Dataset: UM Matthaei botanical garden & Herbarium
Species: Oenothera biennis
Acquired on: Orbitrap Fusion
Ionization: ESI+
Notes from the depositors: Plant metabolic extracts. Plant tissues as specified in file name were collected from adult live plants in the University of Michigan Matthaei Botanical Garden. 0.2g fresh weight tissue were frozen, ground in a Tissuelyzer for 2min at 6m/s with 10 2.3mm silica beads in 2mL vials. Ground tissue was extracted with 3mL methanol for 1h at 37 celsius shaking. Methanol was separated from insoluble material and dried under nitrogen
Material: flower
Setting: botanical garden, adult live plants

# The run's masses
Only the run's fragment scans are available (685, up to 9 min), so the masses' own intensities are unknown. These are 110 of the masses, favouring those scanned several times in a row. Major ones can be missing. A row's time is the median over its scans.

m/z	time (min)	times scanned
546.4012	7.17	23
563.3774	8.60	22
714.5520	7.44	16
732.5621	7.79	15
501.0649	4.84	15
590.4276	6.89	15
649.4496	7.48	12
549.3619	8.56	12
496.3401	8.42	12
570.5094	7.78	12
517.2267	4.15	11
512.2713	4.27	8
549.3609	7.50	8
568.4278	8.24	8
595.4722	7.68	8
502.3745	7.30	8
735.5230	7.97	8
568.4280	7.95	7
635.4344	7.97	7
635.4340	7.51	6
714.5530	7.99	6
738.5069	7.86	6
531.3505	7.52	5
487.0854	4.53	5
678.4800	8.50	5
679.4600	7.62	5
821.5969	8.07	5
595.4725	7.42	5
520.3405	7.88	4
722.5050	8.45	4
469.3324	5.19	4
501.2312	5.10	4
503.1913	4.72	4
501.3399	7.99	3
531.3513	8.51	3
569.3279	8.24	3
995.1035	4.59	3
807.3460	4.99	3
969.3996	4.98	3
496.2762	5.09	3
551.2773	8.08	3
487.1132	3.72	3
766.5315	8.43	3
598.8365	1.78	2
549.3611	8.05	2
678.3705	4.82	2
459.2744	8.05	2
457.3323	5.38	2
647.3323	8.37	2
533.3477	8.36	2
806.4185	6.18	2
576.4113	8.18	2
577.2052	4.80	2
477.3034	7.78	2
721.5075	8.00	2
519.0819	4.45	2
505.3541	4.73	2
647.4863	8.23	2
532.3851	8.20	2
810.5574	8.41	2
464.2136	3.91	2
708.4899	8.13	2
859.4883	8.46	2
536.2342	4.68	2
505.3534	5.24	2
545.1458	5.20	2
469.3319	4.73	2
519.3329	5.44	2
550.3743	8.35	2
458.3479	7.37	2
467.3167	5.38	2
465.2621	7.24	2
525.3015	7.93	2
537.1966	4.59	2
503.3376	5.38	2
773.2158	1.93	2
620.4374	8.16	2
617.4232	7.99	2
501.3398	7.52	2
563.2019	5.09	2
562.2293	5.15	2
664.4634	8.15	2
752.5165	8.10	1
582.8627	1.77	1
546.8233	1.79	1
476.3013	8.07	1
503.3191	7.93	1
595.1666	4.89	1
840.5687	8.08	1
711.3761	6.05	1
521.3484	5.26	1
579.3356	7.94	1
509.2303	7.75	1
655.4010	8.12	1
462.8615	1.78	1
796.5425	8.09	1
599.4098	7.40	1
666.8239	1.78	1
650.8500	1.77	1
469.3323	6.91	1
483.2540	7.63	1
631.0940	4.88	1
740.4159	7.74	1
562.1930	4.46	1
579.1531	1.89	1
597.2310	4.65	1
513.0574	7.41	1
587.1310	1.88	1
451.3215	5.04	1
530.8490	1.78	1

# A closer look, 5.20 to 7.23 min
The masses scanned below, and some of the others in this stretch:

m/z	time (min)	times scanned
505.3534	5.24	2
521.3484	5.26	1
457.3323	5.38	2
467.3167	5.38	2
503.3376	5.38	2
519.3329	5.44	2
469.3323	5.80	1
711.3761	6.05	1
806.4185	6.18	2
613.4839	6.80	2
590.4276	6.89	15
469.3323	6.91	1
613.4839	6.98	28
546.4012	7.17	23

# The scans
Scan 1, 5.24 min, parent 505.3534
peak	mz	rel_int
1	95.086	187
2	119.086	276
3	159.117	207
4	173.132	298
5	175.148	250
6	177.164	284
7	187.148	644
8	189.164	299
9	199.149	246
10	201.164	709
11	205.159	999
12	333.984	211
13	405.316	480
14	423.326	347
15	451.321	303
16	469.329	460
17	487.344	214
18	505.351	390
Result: Losses from the precursor: H2O to 487.344, 3 H2O to 451.321. Assigned product ions: 205.159 C14H21O+, 201.164 C15H21+, 187.148 C14H19+. C30H49O6+; most likely C30H48O6 as [M+H]+. No structure assigned. Confidence 0.99. Likely class: Prenol lipids.
Chance of each structure for C30H48O6 [M+H]+: Myrianthic acid, CC1CCC2(C(=O)O)CCC3(C)C(=CCC4C5(C)CC(O)C(O)C(C)(CO)C5CCC43C)C2C1(C)O (0.15); Arjungenin, CC1(C)CCC2(C(=O)O)CCC3(C)C(=CCC4C5(C)CC(O)C(O)C(C)(CO)C5CCC43C)C2C1O (0.10); 1,2,3,19-Tetrahydroxyurs-12-en-28-oic acid, CC1CCC2(C(=O)O)CCC3(C)C(=CCC4C5(C)C(O)C(O)C(O)C(C)(C)C5CCC43C)C2C1(C)O (0.04); other (0.71)

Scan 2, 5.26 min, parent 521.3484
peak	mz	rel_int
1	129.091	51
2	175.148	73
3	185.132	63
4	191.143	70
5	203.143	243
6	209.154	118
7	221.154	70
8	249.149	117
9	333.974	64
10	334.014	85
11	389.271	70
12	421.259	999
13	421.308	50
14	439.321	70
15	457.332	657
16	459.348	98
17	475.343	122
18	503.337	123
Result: Losses from the precursor: H2O to 503.337, CH2O2 to 475.343, CH2O2 + H2O to 457.332. Fragment formulas: 503.337 C30H47O6+, 475.343 C29H47O5+, 457.332 C29H45O4+, 421.259 C24H37O6+, 209.154 C13H21O2+, 203.143 C14H19O+. C30H49O7+; most likely C30H48O7 as [M+H]+. No structure assigned. Confidence 0.74.

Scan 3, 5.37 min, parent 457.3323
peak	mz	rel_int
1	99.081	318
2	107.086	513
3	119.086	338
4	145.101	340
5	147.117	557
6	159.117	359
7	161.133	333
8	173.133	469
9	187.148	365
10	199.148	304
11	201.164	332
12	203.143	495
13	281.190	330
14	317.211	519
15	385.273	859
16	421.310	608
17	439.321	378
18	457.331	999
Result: Fragment formulas: 421.310 C29H41O2+, 385.273 C25H37O3+, 317.211 C20H29O3+, 203.143 C14H19O+, 147.117 C11H15+, 107.086 C8H11+. Composition C29H45O4+; not identified further. Confidence 0.99.

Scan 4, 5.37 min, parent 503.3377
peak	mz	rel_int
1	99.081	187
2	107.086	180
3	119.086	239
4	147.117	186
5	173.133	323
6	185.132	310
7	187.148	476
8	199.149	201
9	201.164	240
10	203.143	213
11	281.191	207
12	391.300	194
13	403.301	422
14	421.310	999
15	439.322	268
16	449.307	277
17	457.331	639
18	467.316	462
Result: Assigned ions: 457.331 C29H45O4+, 421.310 C29H41O2+, 187.148 C14H19+. C30H47O6+; most likely C30H46O6 as [M+H]+. No structure assigned. Confidence 0.89.

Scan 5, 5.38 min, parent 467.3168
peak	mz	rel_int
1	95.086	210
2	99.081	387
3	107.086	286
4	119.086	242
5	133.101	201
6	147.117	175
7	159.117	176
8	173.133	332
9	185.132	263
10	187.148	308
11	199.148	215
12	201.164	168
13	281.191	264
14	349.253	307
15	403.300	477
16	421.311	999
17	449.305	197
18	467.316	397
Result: Elutes with scan 4, and the two masses fit one molecule, C30H46O6, as [M+H]+ there and [M+H-2H2O]+ here. That would make the ion C30H43O4+.

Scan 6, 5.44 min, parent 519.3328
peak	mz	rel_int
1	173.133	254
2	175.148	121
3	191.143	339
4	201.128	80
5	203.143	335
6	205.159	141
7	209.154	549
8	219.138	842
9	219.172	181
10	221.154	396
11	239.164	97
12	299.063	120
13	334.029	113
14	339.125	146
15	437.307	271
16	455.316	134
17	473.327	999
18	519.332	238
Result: Losses from the precursor: CH2O2 to 473.327, CH2O2 + H2O to 455.316. Peaks explained: 473.327 C29H45O5+, 221.154 C14H21O2+, 219.138 C14H19O2+, 209.154 C13H21O2+. [M+H]+ of C30H46O7; a weak lead is CC1(C)CCC2(C(=O)O)CCC3(C)C(=CCC4C5(C)CC(O)C(O)C(C)(C(=O)O)C5CCC43C)C2C1O or something close to it. Confidence 0.56.

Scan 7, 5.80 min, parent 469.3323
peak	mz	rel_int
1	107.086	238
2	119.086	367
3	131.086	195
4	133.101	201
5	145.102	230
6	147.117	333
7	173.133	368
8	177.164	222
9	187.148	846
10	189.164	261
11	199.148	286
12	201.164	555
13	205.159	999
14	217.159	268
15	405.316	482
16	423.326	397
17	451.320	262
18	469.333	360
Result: Fragments: 405.316 C29H41O+, 205.159 C14H21O+, 201.164 C15H21+, 187.148 C14H19+. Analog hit: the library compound | C=C(C)C1CCC2(C(=O)O)CCC3(C)C(CCC4C5(C)CCC(=O)C(C)(C)C5C(O)CC43C)C12 | [M+H]+ | delta -2.0157 | -H2. (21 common, 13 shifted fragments) That gives C30H44O4 ([M+H]+). Reads as two fewer hydrogens (one more ring or double bond). Treat the relationship as a lead only.

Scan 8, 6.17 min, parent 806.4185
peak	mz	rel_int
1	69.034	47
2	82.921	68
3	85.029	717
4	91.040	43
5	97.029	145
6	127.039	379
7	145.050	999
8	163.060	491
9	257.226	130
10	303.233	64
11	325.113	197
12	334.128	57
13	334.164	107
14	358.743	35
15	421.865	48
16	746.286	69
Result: Low-mass fragments fit 127.039 C6H7O3+, 97.029 C5H5O2+, 85.029 C4H5O2+.

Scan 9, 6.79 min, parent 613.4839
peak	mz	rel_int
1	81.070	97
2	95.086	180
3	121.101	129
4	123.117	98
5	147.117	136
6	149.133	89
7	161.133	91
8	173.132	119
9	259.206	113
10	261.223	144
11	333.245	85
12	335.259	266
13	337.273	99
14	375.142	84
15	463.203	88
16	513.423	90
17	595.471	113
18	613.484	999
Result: Fragment formulas: 335.259 C21H35O3+, 261.223 C18H29O+, 173.132 C13H17+, 147.117 C11H15+, 121.101 C9H13+, 95.086 C7H11+. Best ion formula, uncertain: C39H65O5+.

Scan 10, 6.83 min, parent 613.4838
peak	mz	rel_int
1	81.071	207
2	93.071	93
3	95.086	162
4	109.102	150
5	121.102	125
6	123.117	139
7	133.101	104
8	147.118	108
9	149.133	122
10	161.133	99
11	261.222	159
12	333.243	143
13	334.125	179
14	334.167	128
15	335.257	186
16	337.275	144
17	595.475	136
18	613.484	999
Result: Fragment formulas: 335.257 C21H35O3+, 95.086 C7H11+, 81.071 C6H9+. C39H65O5+; most likely C39H64O5 as [M+H]+. No structure assigned. Confidence 0.90. Likely class: Glycerolipids.

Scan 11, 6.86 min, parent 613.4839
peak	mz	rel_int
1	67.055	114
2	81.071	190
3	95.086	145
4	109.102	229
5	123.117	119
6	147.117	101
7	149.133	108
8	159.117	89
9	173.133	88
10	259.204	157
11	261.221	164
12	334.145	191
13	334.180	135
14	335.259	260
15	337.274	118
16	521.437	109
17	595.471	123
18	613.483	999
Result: Fragment formulas: 335.259 C21H35O3+, 109.102 C8H13+, 81.071 C6H9+. C39H65O5+; most likely C39H64O5 as [M+H]+. No structure assigned. Confidence 0.92. Likely class: Glycerolipids.

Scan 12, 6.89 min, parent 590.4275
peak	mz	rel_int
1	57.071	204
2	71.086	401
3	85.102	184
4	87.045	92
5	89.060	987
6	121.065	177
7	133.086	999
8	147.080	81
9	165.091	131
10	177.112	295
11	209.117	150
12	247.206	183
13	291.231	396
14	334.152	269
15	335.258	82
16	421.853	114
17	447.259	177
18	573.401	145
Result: Losses from the precursor: NH3 to 573.401. Fragment formulas: 291.231 C19H31O2+, 247.206 C17H27O+, 121.065 C8H9O+, 85.102 C6H13+, 71.086 C5H11+, 57.071 C4H9+. [M+NH4]+ of C31H56O9; a weak lead is CCCCCCCCCc1ccc(OCCOCCOCCOCCOCCOCCOCCOCCO)cc1 or something close to it. Confidence 0.52. Likely class: Phenol ethers.
Chance of each structure for C31H56O9 [M+NH4]+: CCCCCCCCCc1ccc(OCCOCCOCCOCCOCCOCCOCCOCCO)cc1 (0.42); CCCCCCC(C)(C)c1ccc(OCCOCCOCCOCCOCCOCCOCCOCCO)cc1 (0.07); CCC(C)CCC(CC)c1ccc(OCCOCCOCCOCCOCCOCCOCCOCCO)cc1 (0.03); other (0.48)

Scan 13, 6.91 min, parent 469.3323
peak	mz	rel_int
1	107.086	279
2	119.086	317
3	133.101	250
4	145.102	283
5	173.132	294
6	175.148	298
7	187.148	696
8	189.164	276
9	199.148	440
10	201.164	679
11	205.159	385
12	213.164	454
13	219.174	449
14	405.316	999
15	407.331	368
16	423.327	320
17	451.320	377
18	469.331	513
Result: Assigned ions: 405.316 C29H41O+, 213.164 C16H21+, 201.164 C15H21+, 187.148 C14H19+. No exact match. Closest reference: a known compound, C=C(C)C1CCC2(C(=O)O)CCC3(C)C(CCC4C5(C)CCC(=O)C(C)(C)C5C(O)CC43C)C12 ([M+H]+ 471.3469), shifted by -2.0157 (-H2). 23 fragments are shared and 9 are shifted. Ion C30H45O4+, neutral C30H44O4. The formula is firmer than the structure.

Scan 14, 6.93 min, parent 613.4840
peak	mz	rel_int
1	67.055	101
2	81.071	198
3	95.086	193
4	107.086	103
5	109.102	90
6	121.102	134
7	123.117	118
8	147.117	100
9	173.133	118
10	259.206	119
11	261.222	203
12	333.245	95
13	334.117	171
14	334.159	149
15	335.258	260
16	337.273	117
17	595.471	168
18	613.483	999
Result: Assigned ions: 335.258 C21H35O3+, 261.222 C18H29O+, 95.086 C7H11+, 81.071 C6H9+. C39H65O5+; most likely C39H64O5 as [M+H]+. No structure assigned. Confidence 0.92. Likely class: Glycerolipids.

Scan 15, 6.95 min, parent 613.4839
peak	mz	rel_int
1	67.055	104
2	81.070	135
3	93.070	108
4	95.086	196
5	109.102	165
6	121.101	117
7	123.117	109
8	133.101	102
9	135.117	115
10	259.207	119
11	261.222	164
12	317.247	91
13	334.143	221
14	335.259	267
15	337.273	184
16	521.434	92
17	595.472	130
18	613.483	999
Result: Peaks explained: 337.273 C21H37O3+, 335.259 C21H35O3+, 95.086 C7H11+. C39H65O5+; most likely C39H64O5 as [M+H]+. No structure assigned. Confidence 0.92. Likely class: Glycerolipids.

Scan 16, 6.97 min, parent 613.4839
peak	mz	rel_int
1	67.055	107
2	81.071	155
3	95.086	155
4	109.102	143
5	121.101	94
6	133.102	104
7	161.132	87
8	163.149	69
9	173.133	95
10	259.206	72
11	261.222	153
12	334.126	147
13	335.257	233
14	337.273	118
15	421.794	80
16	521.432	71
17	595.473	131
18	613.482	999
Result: Fragment formulas: 335.257 C21H35O3+, 81.071 C6H9+. C39H65O5+; most likely C39H64O5 as [M+H]+. No structure assigned. Confidence 0.92. Likely class: Glycerolipids.

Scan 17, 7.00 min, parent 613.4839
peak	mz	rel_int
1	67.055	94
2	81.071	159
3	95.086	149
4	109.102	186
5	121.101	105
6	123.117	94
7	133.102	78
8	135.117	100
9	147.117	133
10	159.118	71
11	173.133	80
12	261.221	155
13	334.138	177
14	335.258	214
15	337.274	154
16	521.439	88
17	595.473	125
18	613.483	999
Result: Assigned ions: 335.258 C21H35O3+, 261.221 C18H29O+, 109.102 C8H13+, 81.071 C6H9+. C39H65O5+; most likely C39H64O5 as [M+H]+. No structure assigned. Confidence 0.92. Likely class: Glycerolipids.

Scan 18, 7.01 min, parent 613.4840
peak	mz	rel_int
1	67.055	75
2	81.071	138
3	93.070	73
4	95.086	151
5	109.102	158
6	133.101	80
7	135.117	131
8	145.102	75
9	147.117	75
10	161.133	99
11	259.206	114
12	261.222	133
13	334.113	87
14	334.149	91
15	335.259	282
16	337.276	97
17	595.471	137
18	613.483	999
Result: Assigned product ions: 335.259 C21H35O3+, 109.102 C8H13+. C39H65O5+; most likely C39H64O5 as [M+H]+. No structure assigned. Confidence 0.94. Likely class: Glycerolipids.

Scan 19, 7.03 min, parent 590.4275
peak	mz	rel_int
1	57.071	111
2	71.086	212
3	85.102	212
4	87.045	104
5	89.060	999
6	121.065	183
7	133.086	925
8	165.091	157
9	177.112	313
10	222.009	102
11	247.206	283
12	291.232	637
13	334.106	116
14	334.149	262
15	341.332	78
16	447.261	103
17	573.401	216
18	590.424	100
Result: Peaks explained: 573.401 C31H57O9+, 334.149 C14H24NO8+, 291.232 C19H31O2+, 247.206 C17H27O+, 85.102 C6H13+, 71.086 C5H11+. Composition C31H60NO9+; not identified further. Confidence 1.00. Likely class: Phenol ethers.

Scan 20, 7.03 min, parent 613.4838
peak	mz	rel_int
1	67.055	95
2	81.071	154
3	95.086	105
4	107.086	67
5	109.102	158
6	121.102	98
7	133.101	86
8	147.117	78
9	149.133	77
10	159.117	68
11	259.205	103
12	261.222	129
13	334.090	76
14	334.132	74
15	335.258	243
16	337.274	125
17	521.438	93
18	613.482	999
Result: Fragment formulas: 335.258 C21H35O3+, 261.222 C18H29O+, 109.102 C8H13+, 81.071 C6H9+. C39H65O5+; most likely C39H64O5 as [M+H]+. No structure assigned. Confidence 0.93. Likely class: Glycerolipids.

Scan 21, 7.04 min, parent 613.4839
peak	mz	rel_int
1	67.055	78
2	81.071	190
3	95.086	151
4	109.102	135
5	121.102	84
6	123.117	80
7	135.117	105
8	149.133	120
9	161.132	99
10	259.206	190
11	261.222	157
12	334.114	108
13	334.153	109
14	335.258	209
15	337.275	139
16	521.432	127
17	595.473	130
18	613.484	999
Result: Fragments: 335.258 C21H35O3+, 261.222 C18H29O+, 259.206 C18H27O+, 81.071 C6H9+. C39H65O5+; most likely C39H64O5 as [M+H]+. No structure assigned. Confidence 0.94. Likely class: Glycerolipids.

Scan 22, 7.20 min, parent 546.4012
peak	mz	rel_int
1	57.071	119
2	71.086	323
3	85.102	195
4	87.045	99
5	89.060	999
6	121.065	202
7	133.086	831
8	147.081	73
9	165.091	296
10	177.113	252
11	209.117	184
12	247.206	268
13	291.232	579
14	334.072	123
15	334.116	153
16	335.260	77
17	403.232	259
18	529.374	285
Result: Losses from the precursor: NH3 to 529.374. Fragment formulas: 291.232 C19H31O2+, 165.091 C10H13O2+, 71.086 C5H11+. [M+NH4]+ of C29H52O8; a weak lead is CCCCCCCCCc1ccc(OCCOCCOCCOCCOCCOCCOCCO)cc1 or something close to it. Confidence 0.52. Likely class: Benzene and substituted derivatives.
Chance of each structure for C29H52O8 [M+NH4]+: CCCCCCCCCc1ccc(OCCOCCOCCOCCOCCOCCOCCO)cc1 (0.22); CCCCCCC(C)(C)c1ccc(OCCOCCOCCOCCOCCOCCOCCO)cc1 (0.18); other (0.60)

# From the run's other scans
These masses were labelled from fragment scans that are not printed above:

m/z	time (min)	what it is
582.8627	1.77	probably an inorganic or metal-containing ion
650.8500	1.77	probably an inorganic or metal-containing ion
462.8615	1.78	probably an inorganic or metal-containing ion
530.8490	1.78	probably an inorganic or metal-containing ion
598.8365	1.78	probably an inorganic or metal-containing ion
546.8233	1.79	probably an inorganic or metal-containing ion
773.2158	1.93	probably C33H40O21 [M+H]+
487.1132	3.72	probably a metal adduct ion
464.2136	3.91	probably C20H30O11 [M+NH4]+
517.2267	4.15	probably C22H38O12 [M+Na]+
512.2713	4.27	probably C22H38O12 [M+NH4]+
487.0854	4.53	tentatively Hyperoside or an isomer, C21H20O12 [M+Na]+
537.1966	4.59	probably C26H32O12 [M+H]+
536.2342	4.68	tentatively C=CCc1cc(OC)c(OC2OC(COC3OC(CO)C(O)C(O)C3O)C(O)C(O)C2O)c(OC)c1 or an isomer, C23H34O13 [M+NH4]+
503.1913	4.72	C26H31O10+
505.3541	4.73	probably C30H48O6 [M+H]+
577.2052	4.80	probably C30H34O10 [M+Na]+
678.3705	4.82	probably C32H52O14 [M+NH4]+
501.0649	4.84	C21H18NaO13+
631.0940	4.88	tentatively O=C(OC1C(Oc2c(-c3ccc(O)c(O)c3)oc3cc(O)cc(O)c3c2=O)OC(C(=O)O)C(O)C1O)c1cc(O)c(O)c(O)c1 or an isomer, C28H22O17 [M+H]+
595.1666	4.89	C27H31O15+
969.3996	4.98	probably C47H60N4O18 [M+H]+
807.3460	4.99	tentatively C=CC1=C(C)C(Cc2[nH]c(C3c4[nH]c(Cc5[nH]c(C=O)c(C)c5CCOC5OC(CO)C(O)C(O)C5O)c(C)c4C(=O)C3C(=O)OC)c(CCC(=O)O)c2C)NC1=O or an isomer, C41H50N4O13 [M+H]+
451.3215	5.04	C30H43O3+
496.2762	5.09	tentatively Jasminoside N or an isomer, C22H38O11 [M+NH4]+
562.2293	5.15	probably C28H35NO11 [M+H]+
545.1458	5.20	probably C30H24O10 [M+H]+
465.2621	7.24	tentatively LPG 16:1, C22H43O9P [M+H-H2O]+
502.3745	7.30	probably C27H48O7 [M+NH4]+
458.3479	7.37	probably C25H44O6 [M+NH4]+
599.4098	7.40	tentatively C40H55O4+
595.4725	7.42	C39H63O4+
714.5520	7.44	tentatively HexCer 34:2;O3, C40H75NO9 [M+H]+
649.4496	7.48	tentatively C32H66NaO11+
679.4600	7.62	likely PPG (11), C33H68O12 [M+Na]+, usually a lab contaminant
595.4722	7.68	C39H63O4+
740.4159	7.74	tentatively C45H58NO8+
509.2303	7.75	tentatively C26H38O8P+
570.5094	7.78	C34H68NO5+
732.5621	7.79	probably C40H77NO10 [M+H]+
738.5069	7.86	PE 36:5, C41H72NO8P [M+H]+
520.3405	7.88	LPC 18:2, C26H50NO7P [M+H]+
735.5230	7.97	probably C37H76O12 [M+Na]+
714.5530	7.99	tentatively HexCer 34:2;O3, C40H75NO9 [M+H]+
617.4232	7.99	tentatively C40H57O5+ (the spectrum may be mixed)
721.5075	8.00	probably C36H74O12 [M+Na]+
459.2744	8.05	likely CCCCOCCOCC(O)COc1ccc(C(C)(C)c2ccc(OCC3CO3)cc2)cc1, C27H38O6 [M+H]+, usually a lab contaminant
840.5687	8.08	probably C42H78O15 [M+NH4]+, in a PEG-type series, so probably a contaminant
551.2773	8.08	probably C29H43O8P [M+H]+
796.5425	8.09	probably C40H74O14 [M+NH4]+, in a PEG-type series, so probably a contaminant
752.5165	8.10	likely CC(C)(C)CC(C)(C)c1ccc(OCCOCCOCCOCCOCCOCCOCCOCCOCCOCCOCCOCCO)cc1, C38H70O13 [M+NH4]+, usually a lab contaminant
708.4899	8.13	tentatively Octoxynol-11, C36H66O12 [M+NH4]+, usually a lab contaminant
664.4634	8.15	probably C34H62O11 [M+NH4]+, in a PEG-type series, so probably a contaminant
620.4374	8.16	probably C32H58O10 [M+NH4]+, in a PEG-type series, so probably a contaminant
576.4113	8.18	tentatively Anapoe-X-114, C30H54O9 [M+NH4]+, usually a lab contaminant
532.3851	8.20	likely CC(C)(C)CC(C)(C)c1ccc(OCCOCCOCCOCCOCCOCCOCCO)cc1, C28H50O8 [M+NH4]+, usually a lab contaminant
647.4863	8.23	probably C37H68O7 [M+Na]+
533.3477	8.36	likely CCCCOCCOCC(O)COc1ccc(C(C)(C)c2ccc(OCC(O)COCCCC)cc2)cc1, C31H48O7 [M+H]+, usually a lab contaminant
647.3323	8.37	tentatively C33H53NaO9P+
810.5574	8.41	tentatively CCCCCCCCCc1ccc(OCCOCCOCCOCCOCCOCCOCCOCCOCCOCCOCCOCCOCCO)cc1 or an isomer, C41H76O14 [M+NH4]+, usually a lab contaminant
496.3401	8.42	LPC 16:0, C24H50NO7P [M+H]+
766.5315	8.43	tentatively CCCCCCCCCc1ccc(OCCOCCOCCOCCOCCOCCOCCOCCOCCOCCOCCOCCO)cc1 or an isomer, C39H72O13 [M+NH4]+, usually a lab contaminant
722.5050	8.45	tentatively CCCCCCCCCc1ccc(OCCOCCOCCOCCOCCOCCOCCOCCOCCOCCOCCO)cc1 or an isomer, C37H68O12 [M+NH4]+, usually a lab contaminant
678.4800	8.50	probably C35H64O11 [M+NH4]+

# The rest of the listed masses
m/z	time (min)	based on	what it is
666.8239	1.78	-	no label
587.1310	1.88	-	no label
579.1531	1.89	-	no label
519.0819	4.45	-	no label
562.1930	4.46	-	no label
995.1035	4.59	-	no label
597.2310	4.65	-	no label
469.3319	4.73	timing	probably [M+H-2H2O]+ of the molecule that gives 505.3541 (C30H48O6)
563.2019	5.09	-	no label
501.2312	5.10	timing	probably [M+Na]+ of the molecule that gives 496.2762 (tentatively Jasminoside N or an isomer)
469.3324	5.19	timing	probably [M+H-2H2O]+ of the molecule that gives 505.3534 (C30H48O6)
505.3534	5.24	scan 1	probably C30H48O6 [M+H]+
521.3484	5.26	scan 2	probably C30H48O7 [M+H]+
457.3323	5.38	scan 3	C29H45O4+
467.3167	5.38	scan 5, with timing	probably [M+H-2H2O]+ of the molecule that gives 503.3376 (C30H46O6)
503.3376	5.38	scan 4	probably C30H46O6 [M+H]+
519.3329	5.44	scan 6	tentatively CC1(C)CCC2(C(=O)O)CCC3(C)C(=CCC4C5(C)CC(O)C(O)C(C)(C(=O)O)C5CCC43C)C2C1O or an isomer, C30H46O7 [M+H]+
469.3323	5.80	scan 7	probably C30H44O4 [M+H]+
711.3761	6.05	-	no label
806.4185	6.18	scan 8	no label
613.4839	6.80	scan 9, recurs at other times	tentatively C39H65O5+ (perhaps background, or a peak's tail)
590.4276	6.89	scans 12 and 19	tentatively CCCCCCCCCc1ccc(OCCOCCOCCOCCOCCOCCOCCOCCO)cc1 or an isomer, C31H56O9 [M+NH4]+, usually a lab contaminant
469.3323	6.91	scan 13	probably C30H44O4 [M+H]+
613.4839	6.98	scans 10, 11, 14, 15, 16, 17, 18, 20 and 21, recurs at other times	probably C39H64O5 [M+H]+ (perhaps background, or a peak's tail)
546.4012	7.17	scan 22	tentatively CCCCCCCCCc1ccc(OCCOCCOCCOCCOCCOCCOCCO)cc1 or an isomer, C29H52O8 [M+NH4]+, usually a lab contaminant
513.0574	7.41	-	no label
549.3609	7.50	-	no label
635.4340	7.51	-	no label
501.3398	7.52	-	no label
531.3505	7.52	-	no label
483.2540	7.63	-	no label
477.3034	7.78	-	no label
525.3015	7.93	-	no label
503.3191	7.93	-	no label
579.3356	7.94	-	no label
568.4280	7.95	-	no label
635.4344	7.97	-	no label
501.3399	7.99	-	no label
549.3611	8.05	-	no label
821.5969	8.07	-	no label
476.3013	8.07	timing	probably [M+NH4]+ of the molecule that gives 459.2744 (C27H38O6), usually a lab contaminant
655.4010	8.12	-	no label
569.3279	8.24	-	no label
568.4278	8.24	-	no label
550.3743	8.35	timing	probably [M+NH4]+ of the molecule that gives 533.3477 (C31H48O7), usually a lab contaminant
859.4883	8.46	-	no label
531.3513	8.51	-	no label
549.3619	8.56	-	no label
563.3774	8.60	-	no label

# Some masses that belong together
- At 4.73 min, 2 masses probably come from one molecule, C30H48O6: 505.3541 [M+H]+ and 469.3319 [M+H-2H2O]+.
- At 5.09 min, 2 masses probably come from one molecule, tentatively Jasminoside N or an isomer (C22H38O11): 496.2762 [M+NH4]+ and 501.2312 [M+Na]+.
- At 5.24 min, 2 masses probably come from one molecule, C30H48O6: 505.3534 [M+H]+ and 469.3324 [M+H-2H2O]+.
- At 5.38 min, 2 masses probably come from one molecule, C30H46O6: 503.3376 [M+H]+ and 467.3167 [M+H-2H2O]+.
- At 8.05 min, 2 masses probably come from one molecule, likely CCCCOCCOCC(O)COc1ccc(C(C)(C)c2ccc(OCC3CO3)cc2)cc1 (C27H38O6), usually a lab contaminant: 459.2744 [M+H]+ and 476.3013 [M+NH4]+.
- At 8.36 min, 2 masses probably come from one molecule, likely CCCCOCCOCC(O)COc1ccc(C(C)(C)c2ccc(OCC(O)COCCCC)cc2)cc1 (C31H48O7), usually a lab contaminant: 533.3477 [M+H]+ and 550.3743 [M+NH4]+.